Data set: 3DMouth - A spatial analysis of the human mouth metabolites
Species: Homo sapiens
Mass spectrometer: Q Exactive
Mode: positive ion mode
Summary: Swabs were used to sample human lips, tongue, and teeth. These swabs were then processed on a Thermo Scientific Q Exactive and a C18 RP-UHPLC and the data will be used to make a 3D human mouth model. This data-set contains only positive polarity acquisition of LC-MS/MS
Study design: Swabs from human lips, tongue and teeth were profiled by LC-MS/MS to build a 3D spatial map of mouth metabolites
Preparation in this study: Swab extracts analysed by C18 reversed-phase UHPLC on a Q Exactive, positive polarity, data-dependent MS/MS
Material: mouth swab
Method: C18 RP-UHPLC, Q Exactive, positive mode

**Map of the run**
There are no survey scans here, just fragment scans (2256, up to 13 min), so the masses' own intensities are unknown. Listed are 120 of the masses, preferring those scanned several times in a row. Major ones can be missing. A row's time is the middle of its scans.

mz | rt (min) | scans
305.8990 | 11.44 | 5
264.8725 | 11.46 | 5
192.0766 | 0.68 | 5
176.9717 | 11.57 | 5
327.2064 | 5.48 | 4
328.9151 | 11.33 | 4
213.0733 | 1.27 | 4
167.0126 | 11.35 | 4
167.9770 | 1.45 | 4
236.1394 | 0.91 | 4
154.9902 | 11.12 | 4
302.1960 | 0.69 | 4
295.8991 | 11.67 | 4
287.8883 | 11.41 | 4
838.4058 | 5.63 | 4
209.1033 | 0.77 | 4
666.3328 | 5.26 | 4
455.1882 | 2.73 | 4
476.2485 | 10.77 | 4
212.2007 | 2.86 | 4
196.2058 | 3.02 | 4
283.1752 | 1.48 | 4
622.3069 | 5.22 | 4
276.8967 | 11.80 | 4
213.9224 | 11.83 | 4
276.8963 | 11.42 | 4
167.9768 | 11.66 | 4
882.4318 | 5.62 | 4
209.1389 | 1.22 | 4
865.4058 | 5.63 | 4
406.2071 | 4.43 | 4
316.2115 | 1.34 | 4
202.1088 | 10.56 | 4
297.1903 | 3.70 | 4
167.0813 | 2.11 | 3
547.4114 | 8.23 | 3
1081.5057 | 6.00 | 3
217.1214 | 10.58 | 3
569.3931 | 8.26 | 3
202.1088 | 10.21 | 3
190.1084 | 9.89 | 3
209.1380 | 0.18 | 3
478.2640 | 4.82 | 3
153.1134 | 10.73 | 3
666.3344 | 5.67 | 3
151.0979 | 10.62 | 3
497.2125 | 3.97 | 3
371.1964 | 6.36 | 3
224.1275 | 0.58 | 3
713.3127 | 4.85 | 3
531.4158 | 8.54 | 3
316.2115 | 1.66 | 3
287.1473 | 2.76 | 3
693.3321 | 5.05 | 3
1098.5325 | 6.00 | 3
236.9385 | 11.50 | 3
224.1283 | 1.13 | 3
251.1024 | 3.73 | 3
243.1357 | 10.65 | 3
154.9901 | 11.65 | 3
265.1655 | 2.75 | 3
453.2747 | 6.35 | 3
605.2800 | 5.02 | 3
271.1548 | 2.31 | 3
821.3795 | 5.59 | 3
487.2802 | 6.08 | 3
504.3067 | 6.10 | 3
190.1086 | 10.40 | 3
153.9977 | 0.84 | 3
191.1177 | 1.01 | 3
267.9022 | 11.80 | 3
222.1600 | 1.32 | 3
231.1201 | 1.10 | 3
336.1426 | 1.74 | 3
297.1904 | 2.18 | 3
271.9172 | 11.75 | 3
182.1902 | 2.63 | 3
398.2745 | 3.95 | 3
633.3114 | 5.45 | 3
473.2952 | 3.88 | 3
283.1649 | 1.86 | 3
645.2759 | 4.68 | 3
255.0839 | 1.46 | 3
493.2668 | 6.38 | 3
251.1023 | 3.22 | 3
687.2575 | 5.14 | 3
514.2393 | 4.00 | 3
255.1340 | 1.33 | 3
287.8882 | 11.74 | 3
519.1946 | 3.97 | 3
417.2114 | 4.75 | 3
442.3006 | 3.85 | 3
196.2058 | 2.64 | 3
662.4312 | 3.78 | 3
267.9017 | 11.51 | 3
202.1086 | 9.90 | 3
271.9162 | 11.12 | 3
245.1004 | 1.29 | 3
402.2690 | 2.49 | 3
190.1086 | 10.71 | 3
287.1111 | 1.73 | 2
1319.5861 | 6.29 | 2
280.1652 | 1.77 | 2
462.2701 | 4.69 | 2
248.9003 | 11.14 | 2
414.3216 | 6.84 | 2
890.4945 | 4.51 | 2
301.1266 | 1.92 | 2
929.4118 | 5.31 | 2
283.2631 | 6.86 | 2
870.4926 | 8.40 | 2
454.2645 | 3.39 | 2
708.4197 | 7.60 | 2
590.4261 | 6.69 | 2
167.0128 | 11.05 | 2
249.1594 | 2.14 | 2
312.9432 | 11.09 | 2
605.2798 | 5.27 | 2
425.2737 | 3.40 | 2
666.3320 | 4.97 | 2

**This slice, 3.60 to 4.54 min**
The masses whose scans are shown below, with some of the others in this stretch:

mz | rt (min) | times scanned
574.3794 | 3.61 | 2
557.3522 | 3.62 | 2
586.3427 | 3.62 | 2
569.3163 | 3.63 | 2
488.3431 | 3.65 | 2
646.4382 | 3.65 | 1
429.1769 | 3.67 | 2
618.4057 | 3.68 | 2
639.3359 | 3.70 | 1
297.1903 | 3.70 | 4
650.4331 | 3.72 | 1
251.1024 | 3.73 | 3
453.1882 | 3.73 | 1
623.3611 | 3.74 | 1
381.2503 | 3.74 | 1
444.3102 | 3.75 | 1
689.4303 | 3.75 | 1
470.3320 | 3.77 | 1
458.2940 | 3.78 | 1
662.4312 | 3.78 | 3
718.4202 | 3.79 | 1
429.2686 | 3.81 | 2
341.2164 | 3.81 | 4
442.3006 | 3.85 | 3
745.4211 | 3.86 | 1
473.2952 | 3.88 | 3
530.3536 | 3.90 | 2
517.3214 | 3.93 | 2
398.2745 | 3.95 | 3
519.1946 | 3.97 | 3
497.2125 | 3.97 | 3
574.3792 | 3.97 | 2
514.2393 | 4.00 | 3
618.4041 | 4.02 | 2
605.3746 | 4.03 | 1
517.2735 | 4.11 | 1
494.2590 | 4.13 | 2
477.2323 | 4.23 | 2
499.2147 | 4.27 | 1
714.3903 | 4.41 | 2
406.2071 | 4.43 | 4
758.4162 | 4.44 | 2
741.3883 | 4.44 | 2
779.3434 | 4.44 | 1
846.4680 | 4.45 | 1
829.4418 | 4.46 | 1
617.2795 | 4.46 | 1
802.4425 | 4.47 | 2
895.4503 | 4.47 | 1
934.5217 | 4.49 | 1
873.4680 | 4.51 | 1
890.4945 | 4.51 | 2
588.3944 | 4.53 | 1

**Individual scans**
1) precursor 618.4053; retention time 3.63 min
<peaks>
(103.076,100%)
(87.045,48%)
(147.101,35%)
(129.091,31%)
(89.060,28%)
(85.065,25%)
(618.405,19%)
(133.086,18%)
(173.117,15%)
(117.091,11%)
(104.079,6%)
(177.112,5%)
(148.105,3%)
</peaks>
Tentatively C=CCOCCOCCOCCOCCOCCOCCOCCOCCOCCOCCOCCOCCOC (C28H56O13, [M+NH4]+). Class: Organooxygen compounds.
Peak assignments:
85.065 C5H9O+
87.045 C4H7O2+
89.060 C4H9O2+
103.076 C5H11O2+
117.091 C6H13O2+
129.091 C7H13O2+
147.101 C7H15O3+
173.117 C9H17O3+
177.112 C8H17O4+
618.405 C28H60NO13+ precursor
Candidates for C28H56O13 [M+NH4]+, with the chance of each:
C=CCOCCOCCOCCOCCOCCOCCOCCOCCOCCOCCOCCOCCOC (0.58)
COCCOCCOCCOCCOCCOCCOCCOCCOCCOCCOCCOC1CCCCO1 (0.05)
C=COCCCOCCOCCOCCOCCOCCOCCOCCOCCOCCOCCOCCOC (0.03)
something else (0.34)

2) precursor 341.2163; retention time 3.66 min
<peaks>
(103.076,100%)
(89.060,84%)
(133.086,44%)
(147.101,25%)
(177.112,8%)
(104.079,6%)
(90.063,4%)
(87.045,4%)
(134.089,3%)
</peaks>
Tentatively COCCOCCOCCOCCOCCOCCOCCO or a related isomer (C15H32O8, [M+H]+). Class: Organooxygen compounds.
Peak assignments:
89.060 C4H9O2+
103.076 C5H11O2+
147.101 C7H15O3+
177.112 C8H17O4+
Candidates for C15H32O8 [M+H]+, with the chance of each:
COCCOCCOCCOCCOCCOCCOCCO (0.50)
something else (0.50)

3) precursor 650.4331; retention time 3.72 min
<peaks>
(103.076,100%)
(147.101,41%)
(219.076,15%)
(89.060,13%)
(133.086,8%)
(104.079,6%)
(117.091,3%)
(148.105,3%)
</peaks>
Ion C29H64NO14+, likely [M+NH4]+ of C29H60O14; structure open. Class: Organooxygen compounds.
Peak assignments:
89.060 C4H9O2+
103.076 C5H11O2+
147.101 C7H15O3+
Candidates for C29H60O14 [M+NH4]+, with the chance of each:
CCOCCOCCOCCOCCOCCOCCOCCOCCOCCOCCOCCOCCOCCOC (0.23)
something else (0.77)

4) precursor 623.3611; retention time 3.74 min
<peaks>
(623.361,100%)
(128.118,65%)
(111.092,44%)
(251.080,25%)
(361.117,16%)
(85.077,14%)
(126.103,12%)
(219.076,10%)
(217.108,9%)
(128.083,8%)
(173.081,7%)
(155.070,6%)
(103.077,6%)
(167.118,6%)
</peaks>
Appears at about the same time as scan 1, and the two masses fit one molecule, C28H56O13, as [M+NH4]+ there and [M+Na]+ here. That would make the ion C28H56NaO13+.

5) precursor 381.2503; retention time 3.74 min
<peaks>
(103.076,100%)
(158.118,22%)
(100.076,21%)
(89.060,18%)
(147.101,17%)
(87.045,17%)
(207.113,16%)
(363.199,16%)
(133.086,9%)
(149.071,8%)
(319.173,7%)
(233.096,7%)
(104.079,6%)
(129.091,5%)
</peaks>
Ion C18H37O8+, likely [M+H]+ of C18H36O8; structure open. This ion alone may not settle the call.
Peak assignments:
87.045 C4H7O2+
89.060 C4H9O2+
103.076 C5H11O2+
129.091 C7H13O2+
147.101 C7H15O3+

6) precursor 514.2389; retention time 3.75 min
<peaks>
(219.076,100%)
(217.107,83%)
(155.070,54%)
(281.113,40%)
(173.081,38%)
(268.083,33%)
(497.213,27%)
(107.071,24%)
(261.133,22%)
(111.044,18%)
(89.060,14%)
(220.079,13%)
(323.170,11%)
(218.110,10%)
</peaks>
Tentative composition C23H36N3O10+.
Peak assignments:
89.060 C4H9O2+
107.071 C4H11O3+
111.044 C6H7O2+
173.081 C8H13O4+
217.107 C10H17O5+
219.076 C11H11N2O3+
261.133 C12H21O6+
268.083 C12H14NO6+
281.113 C13H17N2O5+
323.170 C14H27O8+
497.213 C23H33N2O10+ (NH3 lost)

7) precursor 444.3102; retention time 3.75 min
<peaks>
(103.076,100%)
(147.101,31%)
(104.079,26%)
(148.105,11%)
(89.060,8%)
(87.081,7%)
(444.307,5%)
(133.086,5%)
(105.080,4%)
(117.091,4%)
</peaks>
Tentative composition C20H44NO9+. What was isolated is the M+2 isotope of that ion.

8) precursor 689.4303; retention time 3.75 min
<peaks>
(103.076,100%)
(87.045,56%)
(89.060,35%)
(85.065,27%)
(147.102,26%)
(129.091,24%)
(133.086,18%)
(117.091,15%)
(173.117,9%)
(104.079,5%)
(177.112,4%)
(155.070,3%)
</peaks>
Tentative composition C32H65O15+.
Peak assignments:
85.065 C5H9O+
87.045 C4H7O2+
89.060 C4H9O2+
103.076 C5H11O2+
117.091 C6H13O2+
129.091 C7H13O2+
147.102 C7H15O3+
173.117 C9H17O3+

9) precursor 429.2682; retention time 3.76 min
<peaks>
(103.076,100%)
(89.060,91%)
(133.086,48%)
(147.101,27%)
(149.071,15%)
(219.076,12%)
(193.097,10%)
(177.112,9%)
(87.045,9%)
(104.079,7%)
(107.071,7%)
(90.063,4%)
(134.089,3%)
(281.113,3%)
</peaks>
Likely nonaethylene glycol monomethyl ether, COCCOCCOCCOCCOCCOCCOCCOCCOCCO (C19H40O10, [M+H]+). Class: Organooxygen compounds.
Peak assignments:
87.045 C4H7O2+
89.060 C4H9O2+
103.076 C5H11O2+ from *CCOCCOC
107.071 C4H11O3+ from *OCCOCCO
147.101 C7H15O3+ from *CCOCCOCCOC
177.112 C8H17O4+
Candidates for C19H40O10 [M+H]+, with the chance of each:
nonaethylene glycol monomethyl ether, COCCOCCOCCOCCOCCOCCOCCOCCOCCO (0.76)
something else (0.24)

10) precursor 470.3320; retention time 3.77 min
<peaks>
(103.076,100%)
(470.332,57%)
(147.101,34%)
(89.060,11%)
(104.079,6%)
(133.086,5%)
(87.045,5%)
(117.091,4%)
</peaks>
Tentative composition C22H48NO9+. This ion alone may not settle the call.
Peak assignments:
87.045 C4H7O2+
89.060 C4H9O2+
103.076 C5H11O2+
117.091 C6H13O2+
147.101 C7H15O3+
470.332 C22H48NO9+ precursor

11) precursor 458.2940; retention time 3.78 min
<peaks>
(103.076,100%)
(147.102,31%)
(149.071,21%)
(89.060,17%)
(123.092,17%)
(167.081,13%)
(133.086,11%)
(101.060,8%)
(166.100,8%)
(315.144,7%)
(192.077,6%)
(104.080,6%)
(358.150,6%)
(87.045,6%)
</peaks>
By mass alone: 123.092 C7H11N2+, 89.060 C4H9O2+, 87.045 C4H7O2+. Formula: undetermined. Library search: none.

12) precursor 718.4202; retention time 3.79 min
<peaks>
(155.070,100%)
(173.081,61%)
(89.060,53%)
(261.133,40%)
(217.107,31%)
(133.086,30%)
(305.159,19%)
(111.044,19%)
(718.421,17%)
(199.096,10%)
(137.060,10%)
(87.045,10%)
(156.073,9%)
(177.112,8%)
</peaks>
Ion C32H64NO16+, likely [M+NH4]+ of C32H60O16; structure open.
Peak assignments:
87.045 C4H7O2+
89.060 C4H9O2+
111.044 C6H7O2+
137.060 C8H9O2+
173.081 C8H13O4+
177.112 C8H17O4+
199.096 C10H15O4+
217.107 C10H17O5+
261.133 C12H21O6+
305.159 C14H25O7+
718.421 C32H64NO16+ precursor

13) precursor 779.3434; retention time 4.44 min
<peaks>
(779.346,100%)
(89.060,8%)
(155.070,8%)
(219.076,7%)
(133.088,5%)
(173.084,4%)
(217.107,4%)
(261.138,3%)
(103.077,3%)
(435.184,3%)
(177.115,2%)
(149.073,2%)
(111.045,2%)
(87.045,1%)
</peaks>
By mass alone: 111.045 C6H7O2+, 103.077 C5H11O2+, 89.060 C4H9O2+, 87.045 C4H7O2+. Formula: undetermined. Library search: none.

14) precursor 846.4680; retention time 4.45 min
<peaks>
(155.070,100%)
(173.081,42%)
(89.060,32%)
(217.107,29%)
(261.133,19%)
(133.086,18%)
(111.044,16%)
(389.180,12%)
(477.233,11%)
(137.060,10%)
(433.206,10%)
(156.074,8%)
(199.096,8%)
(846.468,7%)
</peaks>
Tentative composition C38H72NO19+.
Peak assignments:
89.060 C4H9O2+
111.044 C6H7O2+
137.060 C8H9O2+
173.081 C8H13O4+
199.096 C10H15O4+
217.107 C10H17O5+
261.133 C12H21O6+
389.180 C18H29O9+
433.206 C20H33O10+
477.233 C22H37O11+
846.468 C38H72NO19+ precursor

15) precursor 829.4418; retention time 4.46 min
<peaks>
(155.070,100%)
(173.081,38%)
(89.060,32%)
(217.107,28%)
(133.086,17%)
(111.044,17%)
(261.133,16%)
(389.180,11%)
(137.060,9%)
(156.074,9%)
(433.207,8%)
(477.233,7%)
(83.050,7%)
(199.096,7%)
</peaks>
By mass alone: 89.060 C4H9O2+. Formula: undetermined. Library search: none.

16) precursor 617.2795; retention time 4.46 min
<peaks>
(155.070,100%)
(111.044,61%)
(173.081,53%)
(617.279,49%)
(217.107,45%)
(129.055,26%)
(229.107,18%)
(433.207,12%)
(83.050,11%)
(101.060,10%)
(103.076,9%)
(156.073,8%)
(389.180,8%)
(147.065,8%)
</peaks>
Ion C27H46NaO14+, likely [M+Na]+ of C27H46O14; structure open. This ion alone may not settle the call.
Peak assignments:
83.050 C5H7O+
101.060 C5H9O2+
103.076 C5H11O2+
111.044 C6H7O2+
129.055 C6H9O3+
147.065 C6H11O4+
173.081 C8H13O4+
617.279 C27H46NaO14+ precursor

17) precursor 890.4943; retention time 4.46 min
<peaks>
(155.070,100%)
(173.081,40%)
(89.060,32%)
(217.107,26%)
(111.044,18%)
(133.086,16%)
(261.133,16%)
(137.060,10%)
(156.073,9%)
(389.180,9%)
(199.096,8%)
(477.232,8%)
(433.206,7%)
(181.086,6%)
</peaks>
Tentative composition C40H76NO20+.
Peak assignments:
89.060 C4H9O2+
111.044 C6H7O2+
137.060 C8H9O2+
173.081 C8H13O4+
181.086 C10H13O3+
199.096 C10H15O4+
217.107 C10H17O5+
261.133 C12H21O6+
389.180 C18H29O9+
433.206 C20H33O10+
477.232 C22H37O11+

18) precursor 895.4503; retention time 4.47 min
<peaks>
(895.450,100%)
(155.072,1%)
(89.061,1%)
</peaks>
Tentative composition C40H72NaO20+. This ion alone may not settle the call.

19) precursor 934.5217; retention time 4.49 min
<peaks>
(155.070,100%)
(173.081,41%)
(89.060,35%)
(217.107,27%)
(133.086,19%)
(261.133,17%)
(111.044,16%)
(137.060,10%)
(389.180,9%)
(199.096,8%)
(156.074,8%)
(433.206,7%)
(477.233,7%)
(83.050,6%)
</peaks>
By mass alone: 89.060 C4H9O2+. Formula: undetermined. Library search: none.

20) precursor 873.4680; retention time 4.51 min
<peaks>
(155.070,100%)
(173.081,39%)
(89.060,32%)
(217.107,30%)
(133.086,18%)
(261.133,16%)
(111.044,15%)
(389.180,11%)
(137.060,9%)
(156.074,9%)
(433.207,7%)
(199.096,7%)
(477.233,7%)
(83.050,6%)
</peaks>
Tentative composition C40H73O20+. This ion alone may not settle the call.
Peak assignments:
83.050 C5H7O+
89.060 C4H9O2+
111.044 C6H7O2+
137.060 C8H9O2+
173.081 C8H13O4+
199.096 C10H15O4+
217.107 C10H17O5+
261.133 C12H21O6+
389.180 C18H29O9+
433.207 C20H33O10+
477.233 C22H37O11+

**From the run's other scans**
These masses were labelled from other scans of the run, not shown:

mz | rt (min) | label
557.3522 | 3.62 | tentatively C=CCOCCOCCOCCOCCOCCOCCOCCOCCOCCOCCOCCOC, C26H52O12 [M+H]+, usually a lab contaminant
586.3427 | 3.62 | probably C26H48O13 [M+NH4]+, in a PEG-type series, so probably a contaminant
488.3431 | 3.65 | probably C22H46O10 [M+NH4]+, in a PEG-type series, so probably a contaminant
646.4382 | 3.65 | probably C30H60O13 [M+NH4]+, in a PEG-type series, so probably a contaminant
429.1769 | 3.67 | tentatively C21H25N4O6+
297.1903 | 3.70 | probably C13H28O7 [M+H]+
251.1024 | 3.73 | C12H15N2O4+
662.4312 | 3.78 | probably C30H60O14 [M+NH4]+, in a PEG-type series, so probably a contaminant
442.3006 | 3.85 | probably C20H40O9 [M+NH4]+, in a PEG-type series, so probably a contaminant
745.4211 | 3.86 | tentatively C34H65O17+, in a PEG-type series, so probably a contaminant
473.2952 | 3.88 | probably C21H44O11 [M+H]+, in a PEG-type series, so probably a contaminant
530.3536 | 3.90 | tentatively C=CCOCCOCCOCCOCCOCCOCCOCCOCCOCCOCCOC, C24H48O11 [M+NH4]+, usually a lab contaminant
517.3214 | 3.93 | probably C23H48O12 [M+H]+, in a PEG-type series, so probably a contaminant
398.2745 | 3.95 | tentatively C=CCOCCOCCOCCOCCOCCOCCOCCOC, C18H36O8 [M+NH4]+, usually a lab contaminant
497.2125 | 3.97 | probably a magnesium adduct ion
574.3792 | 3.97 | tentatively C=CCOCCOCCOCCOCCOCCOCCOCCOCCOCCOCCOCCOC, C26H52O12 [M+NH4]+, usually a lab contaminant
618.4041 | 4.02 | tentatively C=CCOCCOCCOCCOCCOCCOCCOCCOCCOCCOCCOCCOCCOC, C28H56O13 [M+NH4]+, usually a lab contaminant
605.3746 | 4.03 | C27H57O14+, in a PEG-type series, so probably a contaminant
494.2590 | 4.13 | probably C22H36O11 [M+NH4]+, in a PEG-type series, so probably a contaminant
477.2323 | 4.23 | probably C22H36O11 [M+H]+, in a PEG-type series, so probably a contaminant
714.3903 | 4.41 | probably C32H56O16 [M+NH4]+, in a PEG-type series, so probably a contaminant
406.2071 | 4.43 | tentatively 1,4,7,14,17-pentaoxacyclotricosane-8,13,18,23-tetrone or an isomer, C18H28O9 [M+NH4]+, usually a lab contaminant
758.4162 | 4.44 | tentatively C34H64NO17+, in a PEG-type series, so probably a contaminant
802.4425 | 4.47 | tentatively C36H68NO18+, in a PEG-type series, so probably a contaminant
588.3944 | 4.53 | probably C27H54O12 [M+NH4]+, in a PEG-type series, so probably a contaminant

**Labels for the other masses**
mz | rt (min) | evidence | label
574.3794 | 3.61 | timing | probably [M+NH4]+ of the molecule that gives 557.3522 (tentatively C=CCOCCOCCOCCOCCOCCOCCOCCOCCOCCOCCOCCOC), usually a lab contaminant
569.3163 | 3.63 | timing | probably [M+H]+ of the molecule that gives 586.3427 (C26H48O13), in a PEG-type series, so probably a contaminant
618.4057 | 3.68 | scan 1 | tentatively C=CCOCCOCCOCCOCCOCCOCCOCCOCCOCCOCCOCCOCCOC, C28H56O13 [M+NH4]+, usually a lab contaminant
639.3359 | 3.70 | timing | probably [M+K]+ of the molecule that gives 618.4057 (tentatively C=CCOCCOCCOCCOCCOCCOCCOCCOCCOCCOCCOCCOCCOC), usually a lab contaminant
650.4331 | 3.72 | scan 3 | probably C29H60O14 [M+NH4]+
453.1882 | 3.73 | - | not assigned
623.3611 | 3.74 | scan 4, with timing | probably [M+Na]+ of the molecule that gives 618.4057 (tentatively C=CCOCCOCCOCCOCCOCCOCCOCCOCCOCCOCCOCCOCCOC), usually a lab contaminant
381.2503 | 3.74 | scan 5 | probably C18H36O8 [M+H]+, in a PEG-type series, so probably a contaminant
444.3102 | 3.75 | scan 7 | perhaps an isotope peak of C20H44NO9+
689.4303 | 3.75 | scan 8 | tentatively C32H65O15+, in a PEG-type series, so probably a contaminant
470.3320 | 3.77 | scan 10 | tentatively C22H48NO9+, in a PEG-type series, so probably a contaminant
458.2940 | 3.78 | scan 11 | not assigned
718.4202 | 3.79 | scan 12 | probably C32H60O16 [M+NH4]+, in a PEG-type series, so probably a contaminant
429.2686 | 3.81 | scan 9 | likely nonaethylene glycol monomethyl ether, C19H40O10 [M+H]+, usually a lab contaminant
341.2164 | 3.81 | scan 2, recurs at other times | tentatively COCCOCCOCCOCCOCCOCCOCCO or an isomer, C15H32O8 [M+H]+, usually a lab contaminant (perhaps background, or a peak's tail)
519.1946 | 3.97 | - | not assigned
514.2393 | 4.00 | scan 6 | tentatively C23H36N3O10+
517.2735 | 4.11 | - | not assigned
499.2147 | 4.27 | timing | probably [M+Na]+ of the molecule that gives 477.2323 (C22H36O11), in a PEG-type series, so probably a contaminant
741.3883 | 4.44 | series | probably a PEG-type polymer or detergent, one of a series with steps of C2H4O
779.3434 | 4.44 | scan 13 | not assigned
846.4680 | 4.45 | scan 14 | tentatively C38H72NO19+, in a PEG-type series, so probably a contaminant
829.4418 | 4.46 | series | probably a PEG-type polymer or detergent, one of a series with steps of C2H4O
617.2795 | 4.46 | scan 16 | probably C27H46O14 [M+Na]+
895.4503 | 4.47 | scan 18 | tentatively C40H72NaO20+
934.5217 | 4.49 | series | probably a PEG-type polymer or detergent, one of a series with steps of C2H4O
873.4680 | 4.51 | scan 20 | tentatively C40H73O20+, in a PEG-type series, so probably a contaminant
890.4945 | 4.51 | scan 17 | tentatively C40H76NO20+, in a PEG-type series, so probably a contaminant

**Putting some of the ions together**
- At 3.62 min, 2 masses probably come from one molecule, tentatively C=CCOCCOCCOCCOCCOCCOCCOCCOCCOCCOCCOCCOC (C26H52O12), usually a lab contaminant: 557.3522 [M+H]+ and 574.3794 [M+NH4]+.
- At 3.62 min, 2 masses probably come from one molecule, C26H48O13, in a PEG-type series, so probably a contaminant: 586.3427 [M+NH4]+ and 569.3163 [M+H]+.
- At 3.68 min, 3 masses probably come from one molecule, tentatively C=CCOCCOCCOCCOCCOCCOCCOCCOCCOCCOCCOCCOCCOC (C28H56O13), usually a lab contaminant: 618.4057 [M+NH4]+, 623.3611 [M+Na]+ and 639.3359 [M+K]+.
- At 4.23 min, 2 masses probably come from one molecule, C22H36O11, in a PEG-type series, so probably a contaminant: 477.2323 [M+H]+ and 499.2147 [M+Na]+.